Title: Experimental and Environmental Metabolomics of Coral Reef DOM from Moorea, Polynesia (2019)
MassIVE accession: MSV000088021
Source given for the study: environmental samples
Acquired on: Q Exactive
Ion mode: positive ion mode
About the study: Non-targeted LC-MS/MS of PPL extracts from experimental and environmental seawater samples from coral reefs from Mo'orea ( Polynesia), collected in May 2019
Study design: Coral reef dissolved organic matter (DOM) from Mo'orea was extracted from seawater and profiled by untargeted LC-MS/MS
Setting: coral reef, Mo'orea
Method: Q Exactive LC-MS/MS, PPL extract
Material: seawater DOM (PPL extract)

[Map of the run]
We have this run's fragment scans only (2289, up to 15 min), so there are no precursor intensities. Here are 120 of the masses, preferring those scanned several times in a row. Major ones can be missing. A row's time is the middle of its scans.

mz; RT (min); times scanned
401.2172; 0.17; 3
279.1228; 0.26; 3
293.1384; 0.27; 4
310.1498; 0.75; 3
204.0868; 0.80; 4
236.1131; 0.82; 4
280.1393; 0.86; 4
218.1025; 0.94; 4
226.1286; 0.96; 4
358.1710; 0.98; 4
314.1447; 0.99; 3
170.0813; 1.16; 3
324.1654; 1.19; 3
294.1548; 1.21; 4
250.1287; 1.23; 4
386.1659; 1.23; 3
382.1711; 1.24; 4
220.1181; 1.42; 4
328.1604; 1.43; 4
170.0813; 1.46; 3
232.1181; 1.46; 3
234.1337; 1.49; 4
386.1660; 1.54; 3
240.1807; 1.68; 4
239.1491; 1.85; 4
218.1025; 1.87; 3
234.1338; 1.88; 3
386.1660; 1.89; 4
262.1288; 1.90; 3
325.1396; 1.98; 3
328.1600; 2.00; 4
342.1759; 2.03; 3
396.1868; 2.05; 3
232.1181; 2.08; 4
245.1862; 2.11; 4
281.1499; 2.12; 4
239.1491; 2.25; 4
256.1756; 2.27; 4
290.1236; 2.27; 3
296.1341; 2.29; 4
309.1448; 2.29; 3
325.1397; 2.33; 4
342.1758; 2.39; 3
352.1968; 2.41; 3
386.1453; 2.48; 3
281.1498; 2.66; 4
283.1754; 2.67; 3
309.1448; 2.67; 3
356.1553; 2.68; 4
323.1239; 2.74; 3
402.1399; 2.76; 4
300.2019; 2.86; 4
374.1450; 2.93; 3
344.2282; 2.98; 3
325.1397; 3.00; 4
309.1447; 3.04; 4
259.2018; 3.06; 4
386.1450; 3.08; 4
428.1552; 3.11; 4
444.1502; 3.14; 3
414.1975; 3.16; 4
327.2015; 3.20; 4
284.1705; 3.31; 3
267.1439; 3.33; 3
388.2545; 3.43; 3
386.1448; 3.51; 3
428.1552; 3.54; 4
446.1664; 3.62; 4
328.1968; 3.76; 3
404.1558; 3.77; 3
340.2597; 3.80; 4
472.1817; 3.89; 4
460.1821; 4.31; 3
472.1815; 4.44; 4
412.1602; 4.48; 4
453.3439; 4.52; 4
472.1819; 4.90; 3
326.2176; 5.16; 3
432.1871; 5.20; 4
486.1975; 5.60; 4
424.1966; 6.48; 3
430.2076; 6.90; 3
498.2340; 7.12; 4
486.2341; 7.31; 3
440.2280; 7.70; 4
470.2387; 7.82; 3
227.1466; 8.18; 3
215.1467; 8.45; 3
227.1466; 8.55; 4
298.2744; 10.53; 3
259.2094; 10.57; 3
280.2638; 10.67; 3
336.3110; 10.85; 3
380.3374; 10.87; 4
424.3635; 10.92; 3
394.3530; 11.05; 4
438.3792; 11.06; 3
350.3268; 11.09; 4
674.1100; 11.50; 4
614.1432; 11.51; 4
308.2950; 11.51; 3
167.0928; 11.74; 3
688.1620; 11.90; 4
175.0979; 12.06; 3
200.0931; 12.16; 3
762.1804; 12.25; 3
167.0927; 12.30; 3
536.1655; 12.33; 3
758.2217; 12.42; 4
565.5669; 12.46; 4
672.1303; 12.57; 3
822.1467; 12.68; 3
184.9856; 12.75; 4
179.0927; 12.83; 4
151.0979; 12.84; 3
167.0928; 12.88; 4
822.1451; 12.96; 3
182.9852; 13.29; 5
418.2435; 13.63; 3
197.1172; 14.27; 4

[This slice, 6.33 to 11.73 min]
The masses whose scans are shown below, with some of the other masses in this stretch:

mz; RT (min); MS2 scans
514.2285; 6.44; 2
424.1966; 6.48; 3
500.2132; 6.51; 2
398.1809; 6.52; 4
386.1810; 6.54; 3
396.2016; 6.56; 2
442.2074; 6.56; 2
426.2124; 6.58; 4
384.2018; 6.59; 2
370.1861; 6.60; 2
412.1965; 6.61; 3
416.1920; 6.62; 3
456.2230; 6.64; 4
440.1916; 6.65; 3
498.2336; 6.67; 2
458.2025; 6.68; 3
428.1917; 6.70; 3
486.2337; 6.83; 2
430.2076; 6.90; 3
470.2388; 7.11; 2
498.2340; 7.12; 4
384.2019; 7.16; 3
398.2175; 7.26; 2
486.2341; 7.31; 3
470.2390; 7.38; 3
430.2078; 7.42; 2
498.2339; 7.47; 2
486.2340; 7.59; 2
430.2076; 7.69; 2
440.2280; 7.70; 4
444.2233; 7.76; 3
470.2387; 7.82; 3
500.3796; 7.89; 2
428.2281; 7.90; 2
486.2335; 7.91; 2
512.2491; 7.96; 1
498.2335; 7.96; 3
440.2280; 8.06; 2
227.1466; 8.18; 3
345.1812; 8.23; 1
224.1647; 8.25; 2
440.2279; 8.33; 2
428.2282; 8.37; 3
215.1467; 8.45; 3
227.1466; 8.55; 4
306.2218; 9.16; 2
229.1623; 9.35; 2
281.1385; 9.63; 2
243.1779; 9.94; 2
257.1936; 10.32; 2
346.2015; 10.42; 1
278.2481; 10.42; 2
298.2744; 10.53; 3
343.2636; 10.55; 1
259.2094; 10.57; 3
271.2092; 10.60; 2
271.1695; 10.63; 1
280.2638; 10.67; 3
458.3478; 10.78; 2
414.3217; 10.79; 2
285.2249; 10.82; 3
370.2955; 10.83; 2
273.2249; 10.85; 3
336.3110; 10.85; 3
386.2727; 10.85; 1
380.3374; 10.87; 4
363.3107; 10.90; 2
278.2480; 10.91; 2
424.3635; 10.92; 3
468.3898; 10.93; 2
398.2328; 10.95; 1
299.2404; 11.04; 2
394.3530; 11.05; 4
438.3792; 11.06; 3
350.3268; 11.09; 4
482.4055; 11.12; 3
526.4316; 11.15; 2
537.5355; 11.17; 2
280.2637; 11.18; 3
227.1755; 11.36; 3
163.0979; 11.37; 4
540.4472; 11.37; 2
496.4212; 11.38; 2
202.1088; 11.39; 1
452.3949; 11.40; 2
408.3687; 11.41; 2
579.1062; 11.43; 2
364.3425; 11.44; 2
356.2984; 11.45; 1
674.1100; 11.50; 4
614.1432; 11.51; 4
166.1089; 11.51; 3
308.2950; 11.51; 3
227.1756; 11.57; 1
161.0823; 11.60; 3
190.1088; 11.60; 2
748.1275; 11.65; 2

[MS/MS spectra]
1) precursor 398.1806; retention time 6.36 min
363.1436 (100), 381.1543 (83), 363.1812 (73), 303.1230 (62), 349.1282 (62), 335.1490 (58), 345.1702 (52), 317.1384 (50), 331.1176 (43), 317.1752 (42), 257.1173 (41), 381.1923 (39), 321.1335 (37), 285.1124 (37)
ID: C19H28NO8+; most likely C19H24O8 as [M+NH4]+. No structure assigned.
Peak formulas, by exact mass: 257.1173: C16H17O3+; 285.1124: C17H17O4+; 303.1230: C17H19O5+; 317.1384: C18H21O5+; 321.1335: C17H21O6+; 331.1176: C18H19O6+; 335.1490: C18H23O6+; 349.1282: C18H21O7+; 363.1436: C19H23O7+; 381.1543: C19H25O8+

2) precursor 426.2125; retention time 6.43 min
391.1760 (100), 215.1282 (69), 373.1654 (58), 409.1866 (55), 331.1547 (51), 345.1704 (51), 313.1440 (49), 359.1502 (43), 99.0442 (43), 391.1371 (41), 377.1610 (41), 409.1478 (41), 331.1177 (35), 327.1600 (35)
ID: C21H32NO8+; most likely C21H28O8 as [M+NH4]+. No structure assigned.
Peak formulas, by exact mass: 99.0442: C5H7O2+; 215.1282: C11H19O4+; 313.1440: C19H21O4+; 327.1600: C20H23O4+; 331.1177: C18H19O6+; 331.1547: C19H23O5+; 345.1704: C20H25O5+; 359.1502: C20H23O6+; 373.1654: C21H25O6+; 377.1610: C20H25O7+; 391.1760: C21H27O7+; 409.1866: C21H29O8+

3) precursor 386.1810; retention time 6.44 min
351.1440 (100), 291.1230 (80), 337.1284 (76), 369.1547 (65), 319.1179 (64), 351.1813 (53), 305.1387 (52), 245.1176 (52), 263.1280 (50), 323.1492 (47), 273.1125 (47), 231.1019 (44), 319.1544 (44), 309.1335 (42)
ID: C18H28NO8+; most likely C18H24O8 as [M+NH4]+. No structure assigned.
Peak formulas, by exact mass: 245.1176: C15H17O3+; 263.1280: C15H19O4+; 273.1125: C16H17O4+; 291.1230: C16H19O5+; 305.1387: C17H21O5+; 309.1335: C16H21O6+; 319.1179: C17H19O6+; 323.1492: C17H23O6+; 337.1284: C17H21O7+; 351.1440: C18H23O7+; 369.1547: C18H25O8+

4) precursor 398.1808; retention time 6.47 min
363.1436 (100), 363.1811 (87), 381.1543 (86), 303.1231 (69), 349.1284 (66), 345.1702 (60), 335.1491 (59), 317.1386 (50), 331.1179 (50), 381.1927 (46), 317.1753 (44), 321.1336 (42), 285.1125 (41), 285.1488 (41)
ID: C19H28NO8+; most likely C19H24O8 as [M+NH4]+. No structure assigned.
Peak formulas, by exact mass: 285.1125: C17H17O4+; 285.1488: C18H21O3+; 303.1231: C17H19O5+; 317.1386: C18H21O5+; 321.1336: C17H21O6+; 331.1179: C18H19O6+; 335.1491: C18H23O6+; 349.1284: C18H21O7+; 363.1436: C19H23O7+; 381.1543: C19H25O8+

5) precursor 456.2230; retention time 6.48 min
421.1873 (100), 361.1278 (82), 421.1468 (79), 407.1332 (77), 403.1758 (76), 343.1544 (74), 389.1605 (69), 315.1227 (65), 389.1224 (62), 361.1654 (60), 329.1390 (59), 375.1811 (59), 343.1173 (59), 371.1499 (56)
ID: C22H34NO9+; most likely C22H30O9 as [M+NH4]+. No structure assigned.
Peak formulas, by exact mass: 329.1390: C19H21O5+; 343.1173: C19H19O6+; 343.1544: C20H23O5+; 361.1278: C19H21O7+; 361.1654: C20H25O6+; 371.1499: C21H23O6+; 375.1811: C21H27O6+; 389.1605: C21H25O7+; 403.1758: C22H27O7+; 421.1873: C22H29O8+

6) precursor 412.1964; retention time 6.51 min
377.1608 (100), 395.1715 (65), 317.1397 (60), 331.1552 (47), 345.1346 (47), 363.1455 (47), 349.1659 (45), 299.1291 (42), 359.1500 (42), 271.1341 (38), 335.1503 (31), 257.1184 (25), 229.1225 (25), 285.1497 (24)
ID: C20H30NO8+; most likely C20H26O8 as [M+NH4]+. No structure assigned.
Peak formulas, by exact mass: 229.1225: C15H17O2+; 271.1341: C17H19O3+; 285.1497: C18H21O3+; 299.1291: C18H19O4+; 317.1397: C18H21O5+; 331.1552: C19H23O5+; 335.1503: C18H23O6+; 345.1346: C19H21O6+; 349.1659: C19H25O6+; 359.1500: C20H23O6+; 377.1608: C20H25O7+; 395.1715: C20H27O8+

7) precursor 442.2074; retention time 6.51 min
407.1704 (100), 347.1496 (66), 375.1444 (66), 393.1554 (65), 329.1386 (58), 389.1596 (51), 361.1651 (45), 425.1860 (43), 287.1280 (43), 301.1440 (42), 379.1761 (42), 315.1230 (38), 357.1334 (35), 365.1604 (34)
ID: Composition C21H32NO9+; not identified further.
Peak formulas, by exact mass: 301.1440: C18H21O4+; 315.1230: C18H19O5+; 329.1386: C19H21O5+; 347.1496: C19H23O6+; 357.1334: C20H21O6+; 361.1651: C20H25O6+; 365.1604: C19H25O7+; 375.1444: C20H23O7+; 379.1761: C20H27O7+; 389.1596: C21H25O7+; 393.1554: C20H25O8+; 407.1704: C21H27O8+

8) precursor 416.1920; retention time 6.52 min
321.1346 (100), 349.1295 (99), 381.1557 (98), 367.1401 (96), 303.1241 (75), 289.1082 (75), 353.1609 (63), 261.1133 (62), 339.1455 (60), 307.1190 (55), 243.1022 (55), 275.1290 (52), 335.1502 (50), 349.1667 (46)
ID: C19H30NO9+; most likely C19H26O9 as [M+NH4]+. No structure assigned.
Peak formulas, by exact mass: 275.1290: C16H19O4+; 289.1082: C16H17O5+; 321.1346: C17H21O6+; 335.1502: C18H23O6+; 349.1295: C18H21O7+; 353.1609: C18H25O7+; 367.1401: C18H23O8+; 381.1557: C19H25O8+

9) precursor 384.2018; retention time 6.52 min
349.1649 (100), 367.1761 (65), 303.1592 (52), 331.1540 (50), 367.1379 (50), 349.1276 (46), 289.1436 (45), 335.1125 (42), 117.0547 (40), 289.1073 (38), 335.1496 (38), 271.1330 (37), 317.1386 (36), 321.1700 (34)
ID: C19H30NO7+; most likely C19H26O7 as [M+NH4]+. No structure assigned.
Peak formulas, by exact mass: 117.0547: C5H9O3+; 271.1330: C17H19O3+; 289.1073: C16H17O5+; 289.1436: C17H21O4+; 303.1592: C18H23O4+; 317.1386: C18H21O5+; 321.1700: C18H25O5+; 331.1540: C19H23O5+; 335.1496: C18H23O6+; 349.1649: C19H25O6+; 367.1761: C19H27O7+

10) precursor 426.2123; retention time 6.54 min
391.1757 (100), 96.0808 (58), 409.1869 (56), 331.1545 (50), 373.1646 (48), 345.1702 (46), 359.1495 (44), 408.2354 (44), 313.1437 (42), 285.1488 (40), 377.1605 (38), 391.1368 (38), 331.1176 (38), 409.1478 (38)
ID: Composition C21H32NO8+; not identified further.
Peak formulas, by exact mass: 285.1488: C18H21O3+; 313.1437: C19H21O4+; 331.1176: C18H19O6+; 331.1545: C19H23O5+; 345.1702: C20H25O5+; 359.1495: C20H23O6+; 373.1646: C21H25O6+; 377.1605: C20H25O7+; 391.1757: C21H27O7+; 409.1869: C21H29O8+

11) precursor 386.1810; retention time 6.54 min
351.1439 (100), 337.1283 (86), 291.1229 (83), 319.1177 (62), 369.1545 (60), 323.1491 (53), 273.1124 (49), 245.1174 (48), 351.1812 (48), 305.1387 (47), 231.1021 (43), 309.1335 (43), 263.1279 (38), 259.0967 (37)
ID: C18H28NO8+; most likely C18H24O8 as [M+NH4]+. No structure assigned.
Peak formulas, by exact mass: 245.1174: C15H17O3+; 259.0967: C15H15O4+; 263.1279: C15H19O4+; 273.1124: C16H17O4+; 291.1229: C16H19O5+; 305.1387: C17H21O5+; 309.1335: C16H21O6+; 319.1177: C17H19O6+; 323.1491: C17H23O6+; 337.1283: C17H21O7+; 351.1439: C18H23O7+; 369.1545: C18H25O8+

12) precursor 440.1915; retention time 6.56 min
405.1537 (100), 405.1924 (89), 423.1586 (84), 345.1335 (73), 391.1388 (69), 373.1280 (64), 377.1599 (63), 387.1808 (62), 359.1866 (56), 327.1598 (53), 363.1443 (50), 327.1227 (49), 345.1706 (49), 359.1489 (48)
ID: Composition C21H30NO9+; not identified further.
Peak formulas, by exact mass: 327.1227: C19H19O5+; 327.1598: C20H23O4+; 345.1335: C19H21O6+; 345.1706: C20H25O5+; 359.1489: C20H23O6+; 363.1443: C19H23O7+; 373.1280: C20H21O7+; 377.1599: C20H25O7+; 391.1388: C20H23O8+; 405.1537: C21H25O8+

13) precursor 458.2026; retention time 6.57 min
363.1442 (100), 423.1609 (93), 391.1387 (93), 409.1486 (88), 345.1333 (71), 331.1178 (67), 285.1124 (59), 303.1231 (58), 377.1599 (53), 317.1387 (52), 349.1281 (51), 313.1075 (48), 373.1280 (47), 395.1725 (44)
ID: Composition C21H32NO10+; not identified further.
Peak formulas, by exact mass: 313.1075: C18H17O5+; 317.1387: C18H21O5+; 331.1178: C18H19O6+; 345.1333: C19H21O6+; 349.1281: C18H21O7+; 363.1442: C19H23O7+; 373.1280: C20H21O7+; 377.1599: C20H25O7+; 391.1387: C20H23O8+; 409.1486: C20H25O9+

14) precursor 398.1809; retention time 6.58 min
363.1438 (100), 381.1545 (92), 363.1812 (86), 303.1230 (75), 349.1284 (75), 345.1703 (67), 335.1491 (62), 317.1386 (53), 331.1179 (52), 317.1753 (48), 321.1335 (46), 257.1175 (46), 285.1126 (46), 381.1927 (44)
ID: C19H28NO8+; most likely C19H24O8 as [M+NH4]+. No structure assigned.
Peak formulas, by exact mass: 257.1175: C16H17O3+; 285.1126: C17H17O4+; 303.1230: C17H19O5+; 317.1386: C18H21O5+; 321.1335: C17H21O6+; 331.1179: C18H19O6+; 335.1491: C18H23O6+; 349.1284: C18H21O7+; 363.1438: C19H23O7+; 381.1545: C19H25O8+

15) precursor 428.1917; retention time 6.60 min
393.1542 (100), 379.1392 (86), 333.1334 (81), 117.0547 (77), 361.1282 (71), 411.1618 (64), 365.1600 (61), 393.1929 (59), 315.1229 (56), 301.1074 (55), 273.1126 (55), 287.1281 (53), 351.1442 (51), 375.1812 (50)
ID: C20H30NO9+; most likely C20H26O9 as [M+NH4]+. No structure assigned.
Peak formulas, by exact mass: 117.0547: C5H9O3+; 287.1281: C17H19O4+; 301.1074: C17H17O5+; 315.1229: C18H19O5+; 333.1334: C18H21O6+; 351.1442: C18H23O7+; 361.1282: C19H21O7+; 365.1600: C19H25O7+; 379.1392: C19H23O8+; 393.1542: C20H25O8+

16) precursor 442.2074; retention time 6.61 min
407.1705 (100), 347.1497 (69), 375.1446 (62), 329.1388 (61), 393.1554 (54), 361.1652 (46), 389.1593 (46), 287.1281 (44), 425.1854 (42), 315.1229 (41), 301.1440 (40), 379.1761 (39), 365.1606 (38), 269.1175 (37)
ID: C21H32NO9+; most likely C21H28O9 as [M+NH4]+. No structure assigned.
Peak formulas, by exact mass: 301.1440: C18H21O4+; 315.1229: C18H19O5+; 329.1388: C19H21O5+; 347.1497: C19H23O6+; 361.1652: C20H25O6+; 365.1606: C19H25O7+; 375.1446: C20H23O7+; 379.1761: C20H27O7+; 389.1593: C21H25O7+; 393.1554: C20H25O8+; 407.1705: C21H27O8+

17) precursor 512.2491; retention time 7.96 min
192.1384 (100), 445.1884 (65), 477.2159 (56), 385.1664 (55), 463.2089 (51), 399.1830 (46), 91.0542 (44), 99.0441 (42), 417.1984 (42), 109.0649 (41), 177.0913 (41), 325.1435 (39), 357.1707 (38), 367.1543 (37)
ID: Composition C25H38NO10+; not identified further.
Peak formulas, by exact mass: 91.0542: C7H7+; 99.0441: C5H7O2+; 109.0649: C7H9O+; 177.0913: C11H13O2+; 192.1384: C12H18NO+; 367.1543: C22H23O5+; 417.1984: C19H31NO9+•

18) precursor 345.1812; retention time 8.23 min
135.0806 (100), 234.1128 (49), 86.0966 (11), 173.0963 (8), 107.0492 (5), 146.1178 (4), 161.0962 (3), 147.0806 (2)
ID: Composition C19H25N2O4+; not identified further.
Peak formulas, by exact mass: 86.0966: C5H12N+; 107.0492: C7H7O+; 135.0806: C9H11O+; 146.1178: C7H16NO2+; 173.0963: C12H13O+; 234.1128: C13H16NO3+

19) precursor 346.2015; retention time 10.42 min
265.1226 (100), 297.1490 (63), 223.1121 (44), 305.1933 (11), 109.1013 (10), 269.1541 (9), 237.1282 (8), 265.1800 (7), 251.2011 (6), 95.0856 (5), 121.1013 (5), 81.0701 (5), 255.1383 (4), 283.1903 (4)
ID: C20H28NO4+; most likely C20H24O4 as [M+NH4]+. No structure assigned.
Peak formulas, by exact mass: 81.0701: C6H9+; 95.0856: C7H11+; 109.1013: C8H13+; 121.1013: C9H13+; 237.1282: C17H17O+; 255.1383: C17H19O2+; 265.1226: C18H17O2+; 265.1800: C16H25O3+; 269.1541: C18H21O2+; 297.1490: C19H21O3+

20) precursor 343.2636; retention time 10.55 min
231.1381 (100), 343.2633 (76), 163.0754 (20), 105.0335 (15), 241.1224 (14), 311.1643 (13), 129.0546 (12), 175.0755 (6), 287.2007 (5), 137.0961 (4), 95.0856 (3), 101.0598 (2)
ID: Composition C23H35O2+; not identified further.
Peak formulas, by exact mass: 105.0335: C7H5O+; 163.0754: C10H11O2+; 175.0755: C11H11O2+; 231.1381: C15H19O2+; 287.2007: C19H27O2+; 343.2633: C23H35O2+ (precursor)

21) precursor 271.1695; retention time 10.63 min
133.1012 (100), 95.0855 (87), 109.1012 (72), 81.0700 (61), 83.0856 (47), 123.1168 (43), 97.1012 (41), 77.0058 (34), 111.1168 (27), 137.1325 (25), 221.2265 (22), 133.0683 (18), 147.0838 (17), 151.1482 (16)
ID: Composition C18H23O2+; not identified further.
Peak formulas, by exact mass: 81.0700: C6H9+; 83.0856: C6H11+; 95.0855: C7H11+; 97.1012: C7H13+; 109.1012: C8H13+; 111.1168: C8H15+; 123.1168: C9H15+; 133.1012: C10H13+; 137.1325: C10H17+; 151.1482: C11H19+

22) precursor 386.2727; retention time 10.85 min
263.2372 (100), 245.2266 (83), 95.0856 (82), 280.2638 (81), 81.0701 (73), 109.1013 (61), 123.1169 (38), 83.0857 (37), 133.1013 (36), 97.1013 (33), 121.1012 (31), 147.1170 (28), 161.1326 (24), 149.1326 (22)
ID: Formula only (level 4): C21H39NO3S, [M+H]+.
Peak formulas, by exact mass: 81.0701: C6H9+; 83.0857: C6H11+; 95.0856: C7H11+; 97.1013: C7H13+; 109.1013: C8H13+; 121.1012: C9H13+; 123.1169: C9H15+; 133.1013: C10H13+; 147.1170: C11H15+; 149.1326: C11H17+; 161.1326: C12H17+; 245.2266: C18H29+; 263.2372: C18H31O+; 280.2638: C18H34NO+

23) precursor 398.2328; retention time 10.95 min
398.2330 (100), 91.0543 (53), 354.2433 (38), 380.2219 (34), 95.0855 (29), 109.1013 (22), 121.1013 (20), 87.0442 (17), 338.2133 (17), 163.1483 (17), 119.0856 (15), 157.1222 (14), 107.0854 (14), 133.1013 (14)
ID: Composition C24H32NO4+; not identified further.
Peak formulas, by exact mass: 87.0442: C4H7O2+; 91.0543: C7H7+; 95.0855: C7H11+; 107.0854: C8H11+; 109.1013: C8H13+; 119.0856: C9H11+; 121.1013: C9H13+; 133.1013: C10H13+; 157.1222: C9H17O2+; 163.1483: C12H19+; 354.2433: C23H32NO2+; 380.2219: C24H30NO3+; 398.2330: C24H32NO4+ (precursor)

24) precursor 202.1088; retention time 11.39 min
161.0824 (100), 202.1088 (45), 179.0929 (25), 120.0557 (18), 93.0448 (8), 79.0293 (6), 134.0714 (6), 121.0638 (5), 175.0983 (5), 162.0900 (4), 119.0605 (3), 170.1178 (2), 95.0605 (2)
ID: Composition C10H12N5+; not identified further.
Peak formulas, by exact mass: 79.0293: C4H3N2+; 93.0448: C5H5N2+; 120.0557: C6H6N3+; 134.0714: C7H8N3+; 161.0824: C8H9N4+; 175.0983: C9H11N4+; 202.1088: C10H12N5+ (precursor)

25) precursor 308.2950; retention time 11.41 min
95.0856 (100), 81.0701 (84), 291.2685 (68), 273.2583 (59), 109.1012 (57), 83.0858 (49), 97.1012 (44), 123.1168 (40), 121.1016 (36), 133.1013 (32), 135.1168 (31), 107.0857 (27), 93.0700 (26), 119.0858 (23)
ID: Composition C20H38NO+; not identified further.
Peak formulas, by exact mass: 81.0701: C6H9+; 83.0858: C6H11+; 93.0700: C7H9+; 95.0856: C7H11+; 97.1012: C7H13+; 107.0857: C8H11+; 109.1012: C8H13+; 119.0858: C9H11+; 121.1016: C9H13+; 123.1168: C9H15+; 133.1013: C10H13+; 135.1168: C10H15+; 273.2583: C20H33+; 291.2685: C20H35O+

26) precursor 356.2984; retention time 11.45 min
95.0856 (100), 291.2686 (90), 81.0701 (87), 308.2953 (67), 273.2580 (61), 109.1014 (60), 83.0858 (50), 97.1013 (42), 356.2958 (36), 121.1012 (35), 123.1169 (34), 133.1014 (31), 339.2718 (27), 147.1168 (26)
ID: Level 4: C21H41NOS | [M+H]+.
Peak formulas, by exact mass: 81.0701: C6H9+; 83.0858: C6H11+; 95.0856: C7H11+; 97.1013: C7H13+; 109.1014: C8H13+; 121.1012: C9H13+; 123.1169: C9H15+; 133.1014: C10H13+; 147.1168: C11H15+; 273.2580: C20H33+; 291.2686: C20H35O+; 308.2953: C20H38NO+; 339.2718: C21H39OS+; 356.2958: C21H42NOS+ (precursor)

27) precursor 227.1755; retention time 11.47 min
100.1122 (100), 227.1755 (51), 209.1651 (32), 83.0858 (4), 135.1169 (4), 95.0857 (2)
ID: Composition C12H23N2O2+; not identified further.
Peak formulas, by exact mass: 83.0858: C6H11+; 100.1122: C6H14N+; 209.1651: C12H21N2O+; 227.1755: C12H23N2O2+ (precursor)

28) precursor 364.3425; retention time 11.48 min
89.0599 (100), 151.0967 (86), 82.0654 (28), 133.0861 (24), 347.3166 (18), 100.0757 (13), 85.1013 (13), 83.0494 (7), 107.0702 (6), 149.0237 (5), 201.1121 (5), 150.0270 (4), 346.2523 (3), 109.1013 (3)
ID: Composition C20H46NO4+; not identified further. Likely class: Organooxygen compounds.
Peak formulas, by exact mass: 83.0494: C5H7O+; 85.1013: C6H13+; 107.0702: C4H11O3+; 151.0967: C6H15O4+; 347.3166: C20H43O4+

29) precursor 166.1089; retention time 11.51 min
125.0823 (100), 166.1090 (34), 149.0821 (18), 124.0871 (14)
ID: Composition C7H12N5+; not identified further.
Peak formulas, by exact mass: 124.0871: C6H10N3+; 125.0823: C5H9N4+; 149.0821: C7H9N4+; 166.1090: C7H12N5+ (precursor)

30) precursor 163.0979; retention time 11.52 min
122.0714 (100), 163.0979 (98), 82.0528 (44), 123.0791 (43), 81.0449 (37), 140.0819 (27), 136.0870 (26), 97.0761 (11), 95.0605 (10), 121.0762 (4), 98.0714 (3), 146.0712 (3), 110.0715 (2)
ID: Composition C8H11N4+; not identified further.
Peak formulas, by exact mass: 81.0449: C4H5N2+; 95.0605: C5H7N2+; 97.0761: C5H9N2+; 122.0714: C6H8N3+; 123.0791: C6H9N3+•; 136.0870: C7H10N3+; 163.0979: C8H11N4+ (precursor)

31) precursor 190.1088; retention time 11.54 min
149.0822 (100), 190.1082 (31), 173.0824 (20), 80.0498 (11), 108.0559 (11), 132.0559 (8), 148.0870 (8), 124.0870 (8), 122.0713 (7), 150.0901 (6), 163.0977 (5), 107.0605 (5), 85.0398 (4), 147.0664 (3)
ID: Composition C9H12N5+; not identified further.
Peak formulas, by exact mass: 80.0498: C5H6N+; 107.0605: C6H7N2+; 108.0559: C5H6N3+; 122.0713: C6H8N3+; 124.0870: C6H10N3+; 132.0559: C7H6N3+; 148.0870: C8H10N3+; 149.0822: C7H9N4+; 163.0977: C8H11N4+; 173.0824: C9H9N4+; 190.1082: C9H12N5+ (precursor)

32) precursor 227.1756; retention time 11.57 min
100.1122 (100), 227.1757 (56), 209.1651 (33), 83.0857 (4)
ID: Composition C12H23N2O2+; not identified further.
Peak formulas, by exact mass: 83.0857: C6H11+; 100.1122: C6H14N+; 209.1651: C12H21N2O+; 227.1757: C12H23N2O2+ (precursor)

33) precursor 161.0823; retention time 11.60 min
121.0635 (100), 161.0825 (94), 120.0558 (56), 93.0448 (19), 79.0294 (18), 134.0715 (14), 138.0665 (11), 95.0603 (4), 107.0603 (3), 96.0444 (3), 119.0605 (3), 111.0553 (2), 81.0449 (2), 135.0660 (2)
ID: Composition C8H9N4+; not identified further.
Peak formulas, by exact mass: 79.0294: C4H3N2+; 93.0448: C5H5N2+; 120.0558: C6H6N3+; 121.0635: C6H7N3+•; 134.0715: C7H8N3+; 161.0825: C8H9N4+ (precursor)

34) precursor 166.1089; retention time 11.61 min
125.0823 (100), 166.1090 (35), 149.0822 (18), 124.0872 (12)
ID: Composition C7H12N5+; not identified further.
Peak formulas, by exact mass: 124.0872: C6H10N3+; 125.0823: C5H9N4+; 149.0822: C7H9N4+; 166.1090: C7H12N5+ (precursor)

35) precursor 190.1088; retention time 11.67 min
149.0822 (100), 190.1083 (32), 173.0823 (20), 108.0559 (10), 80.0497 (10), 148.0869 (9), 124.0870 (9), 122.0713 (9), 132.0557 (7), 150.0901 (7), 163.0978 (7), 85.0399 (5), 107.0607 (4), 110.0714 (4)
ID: Composition C9H12N5+; not identified further.
Peak formulas, by exact mass: 80.0497: C5H6N+; 107.0607: C6H7N2+; 108.0559: C5H6N3+; 122.0713: C6H8N3+; 124.0870: C6H10N3+; 132.0557: C7H6N3+; 148.0869: C8H10N3+; 149.0822: C7H9N4+; 163.0978: C8H11N4+; 173.0823: C9H9N4+; 190.1083: C9H12N5+ (precursor)

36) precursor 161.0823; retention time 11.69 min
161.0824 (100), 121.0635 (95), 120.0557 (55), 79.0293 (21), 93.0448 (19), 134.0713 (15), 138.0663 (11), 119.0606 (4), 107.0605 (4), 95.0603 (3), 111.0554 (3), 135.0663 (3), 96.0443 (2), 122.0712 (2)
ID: Composition C8H9N4+; not identified further.
Peak formulas, by exact mass: 79.0293: C4H3N2+; 93.0448: C5H5N2+; 107.0605: C6H7N2+; 119.0606: C7H7N2+; 120.0557: C6H6N3+; 121.0635: C6H7N3+•; 134.0713: C7H8N3+; 161.0824: C8H9N4+ (precursor)

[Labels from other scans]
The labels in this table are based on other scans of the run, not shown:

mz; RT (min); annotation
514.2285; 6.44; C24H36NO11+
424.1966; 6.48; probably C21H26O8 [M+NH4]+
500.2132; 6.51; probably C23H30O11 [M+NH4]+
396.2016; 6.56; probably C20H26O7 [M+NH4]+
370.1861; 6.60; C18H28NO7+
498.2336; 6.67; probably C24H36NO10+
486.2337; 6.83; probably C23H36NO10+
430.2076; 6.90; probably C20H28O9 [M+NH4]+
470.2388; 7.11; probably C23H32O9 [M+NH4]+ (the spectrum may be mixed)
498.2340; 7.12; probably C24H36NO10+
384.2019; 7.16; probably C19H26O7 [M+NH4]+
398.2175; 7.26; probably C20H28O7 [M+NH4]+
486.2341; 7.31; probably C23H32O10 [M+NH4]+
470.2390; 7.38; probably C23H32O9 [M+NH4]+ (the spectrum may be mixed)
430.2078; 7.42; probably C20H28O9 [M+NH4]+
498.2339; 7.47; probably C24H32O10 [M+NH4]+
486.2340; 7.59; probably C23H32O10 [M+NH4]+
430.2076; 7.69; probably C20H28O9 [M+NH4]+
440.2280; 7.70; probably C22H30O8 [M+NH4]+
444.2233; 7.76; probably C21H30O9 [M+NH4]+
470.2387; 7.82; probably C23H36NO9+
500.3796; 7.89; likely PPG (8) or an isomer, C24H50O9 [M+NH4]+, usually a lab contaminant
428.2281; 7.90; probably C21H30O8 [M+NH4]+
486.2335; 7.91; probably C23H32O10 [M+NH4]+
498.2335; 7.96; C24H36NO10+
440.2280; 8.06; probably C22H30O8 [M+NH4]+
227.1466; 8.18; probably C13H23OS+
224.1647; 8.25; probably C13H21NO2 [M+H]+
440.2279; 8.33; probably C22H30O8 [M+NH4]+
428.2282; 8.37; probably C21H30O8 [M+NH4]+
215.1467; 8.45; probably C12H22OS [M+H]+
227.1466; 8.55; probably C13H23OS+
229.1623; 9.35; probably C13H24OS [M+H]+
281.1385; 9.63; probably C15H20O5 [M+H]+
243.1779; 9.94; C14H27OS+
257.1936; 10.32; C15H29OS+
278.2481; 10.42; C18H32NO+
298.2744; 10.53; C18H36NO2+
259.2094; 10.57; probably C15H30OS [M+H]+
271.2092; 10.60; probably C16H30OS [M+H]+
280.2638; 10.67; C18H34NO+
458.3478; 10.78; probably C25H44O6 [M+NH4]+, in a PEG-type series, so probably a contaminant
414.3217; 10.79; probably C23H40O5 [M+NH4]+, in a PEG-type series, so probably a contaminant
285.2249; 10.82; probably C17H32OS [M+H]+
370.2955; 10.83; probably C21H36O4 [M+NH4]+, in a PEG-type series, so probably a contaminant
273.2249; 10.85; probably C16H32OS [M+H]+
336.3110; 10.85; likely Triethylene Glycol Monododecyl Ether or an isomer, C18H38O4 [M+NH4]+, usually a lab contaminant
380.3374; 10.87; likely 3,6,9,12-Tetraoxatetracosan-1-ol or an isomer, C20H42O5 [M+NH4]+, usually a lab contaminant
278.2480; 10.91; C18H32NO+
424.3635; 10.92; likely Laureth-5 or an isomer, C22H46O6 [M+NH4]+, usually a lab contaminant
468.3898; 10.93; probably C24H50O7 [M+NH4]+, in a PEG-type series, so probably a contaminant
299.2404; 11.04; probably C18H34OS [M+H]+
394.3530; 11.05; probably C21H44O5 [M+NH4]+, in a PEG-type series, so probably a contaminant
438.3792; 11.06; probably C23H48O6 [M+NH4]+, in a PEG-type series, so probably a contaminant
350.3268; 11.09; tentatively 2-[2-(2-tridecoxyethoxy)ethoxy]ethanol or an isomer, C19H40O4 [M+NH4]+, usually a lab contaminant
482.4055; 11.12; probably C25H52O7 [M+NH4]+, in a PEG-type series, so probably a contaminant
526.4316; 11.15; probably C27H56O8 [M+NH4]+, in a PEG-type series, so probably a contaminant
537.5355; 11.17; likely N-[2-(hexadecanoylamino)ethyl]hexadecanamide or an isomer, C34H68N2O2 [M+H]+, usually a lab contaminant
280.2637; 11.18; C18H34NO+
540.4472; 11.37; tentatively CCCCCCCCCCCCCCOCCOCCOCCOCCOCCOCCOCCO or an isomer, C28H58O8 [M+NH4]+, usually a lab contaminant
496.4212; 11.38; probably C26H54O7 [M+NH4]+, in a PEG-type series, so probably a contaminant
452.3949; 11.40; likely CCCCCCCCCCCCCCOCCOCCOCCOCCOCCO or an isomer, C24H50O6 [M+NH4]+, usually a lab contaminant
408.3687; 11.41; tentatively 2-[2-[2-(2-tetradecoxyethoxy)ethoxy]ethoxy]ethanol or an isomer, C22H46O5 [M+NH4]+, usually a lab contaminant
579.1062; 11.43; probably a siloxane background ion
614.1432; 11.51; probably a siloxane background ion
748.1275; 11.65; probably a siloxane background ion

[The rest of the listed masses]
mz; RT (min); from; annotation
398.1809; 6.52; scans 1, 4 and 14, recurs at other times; probably C19H24O8 [M+NH4]+ (perhaps background, or a peak's tail)
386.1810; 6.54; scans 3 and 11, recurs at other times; probably C18H24O8 [M+NH4]+ (perhaps background, or a peak's tail)
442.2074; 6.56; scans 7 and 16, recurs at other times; probably C21H28O9 [M+NH4]+ (perhaps background, or a peak's tail)
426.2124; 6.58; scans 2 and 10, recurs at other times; probably C21H28O8 [M+NH4]+ (perhaps background, or a peak's tail)
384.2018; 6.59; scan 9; probably C19H26O7 [M+NH4]+
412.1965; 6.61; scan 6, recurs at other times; probably C20H26O8 [M+NH4]+ (perhaps background, or a peak's tail)
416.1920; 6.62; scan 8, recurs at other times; probably C19H26O9 [M+NH4]+ (perhaps background, or a peak's tail)
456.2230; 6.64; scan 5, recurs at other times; probably C22H30O9 [M+NH4]+ (perhaps background, or a peak's tail)
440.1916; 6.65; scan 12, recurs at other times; C21H30NO9+ (perhaps background, or a peak's tail)
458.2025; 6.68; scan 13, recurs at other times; C21H32NO10+ (perhaps background, or a peak's tail)
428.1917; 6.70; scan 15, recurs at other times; probably C20H26O9 [M+NH4]+ (perhaps background, or a peak's tail)
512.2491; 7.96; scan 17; C25H38NO10+
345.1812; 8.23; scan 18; C19H25N2O4+
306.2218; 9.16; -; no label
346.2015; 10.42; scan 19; probably C20H24O4 [M+NH4]+
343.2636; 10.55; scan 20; C23H35O2+
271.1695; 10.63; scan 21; C18H23O2+
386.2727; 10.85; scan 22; probably C21H39NO3S [M+H]+
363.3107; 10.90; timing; probably [M+H]+ of the molecule that gives 380.3374 (likely 3,6,9,12-Tetraoxatetracosan-1-ol or an isomer), usually a lab contaminant
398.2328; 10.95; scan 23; C24H32NO4+
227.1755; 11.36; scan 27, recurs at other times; C12H23N2O2+ (perhaps background, or a peak's tail)
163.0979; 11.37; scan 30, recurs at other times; C8H11N4+ (perhaps background, or a peak's tail)
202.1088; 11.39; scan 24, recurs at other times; C10H12N5+ (perhaps background, or a peak's tail)
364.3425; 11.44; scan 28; C20H46NO4+, in a PEG-type series, so probably a contaminant
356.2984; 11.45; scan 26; probably C21H41NOS [M+H]+
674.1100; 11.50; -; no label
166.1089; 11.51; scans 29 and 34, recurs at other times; C7H12N5+ (perhaps background, or a peak's tail)
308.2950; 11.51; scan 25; C20H38NO+
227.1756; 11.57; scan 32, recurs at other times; C12H23N2O2+ (perhaps background, or a peak's tail)
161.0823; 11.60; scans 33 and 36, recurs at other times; C8H9N4+ (perhaps background, or a peak's tail)
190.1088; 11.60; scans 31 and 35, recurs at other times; C9H12N5+ (perhaps background, or a peak's tail)

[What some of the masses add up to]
- At 10.87 min, 2 masses probably come from one molecule, likely 3,6,9,12-Tetraoxatetracosan-1-ol or an isomer (C20H42O5), usually a lab contaminant: 380.3374 [M+NH4]+ and 363.3107 [M+H]+.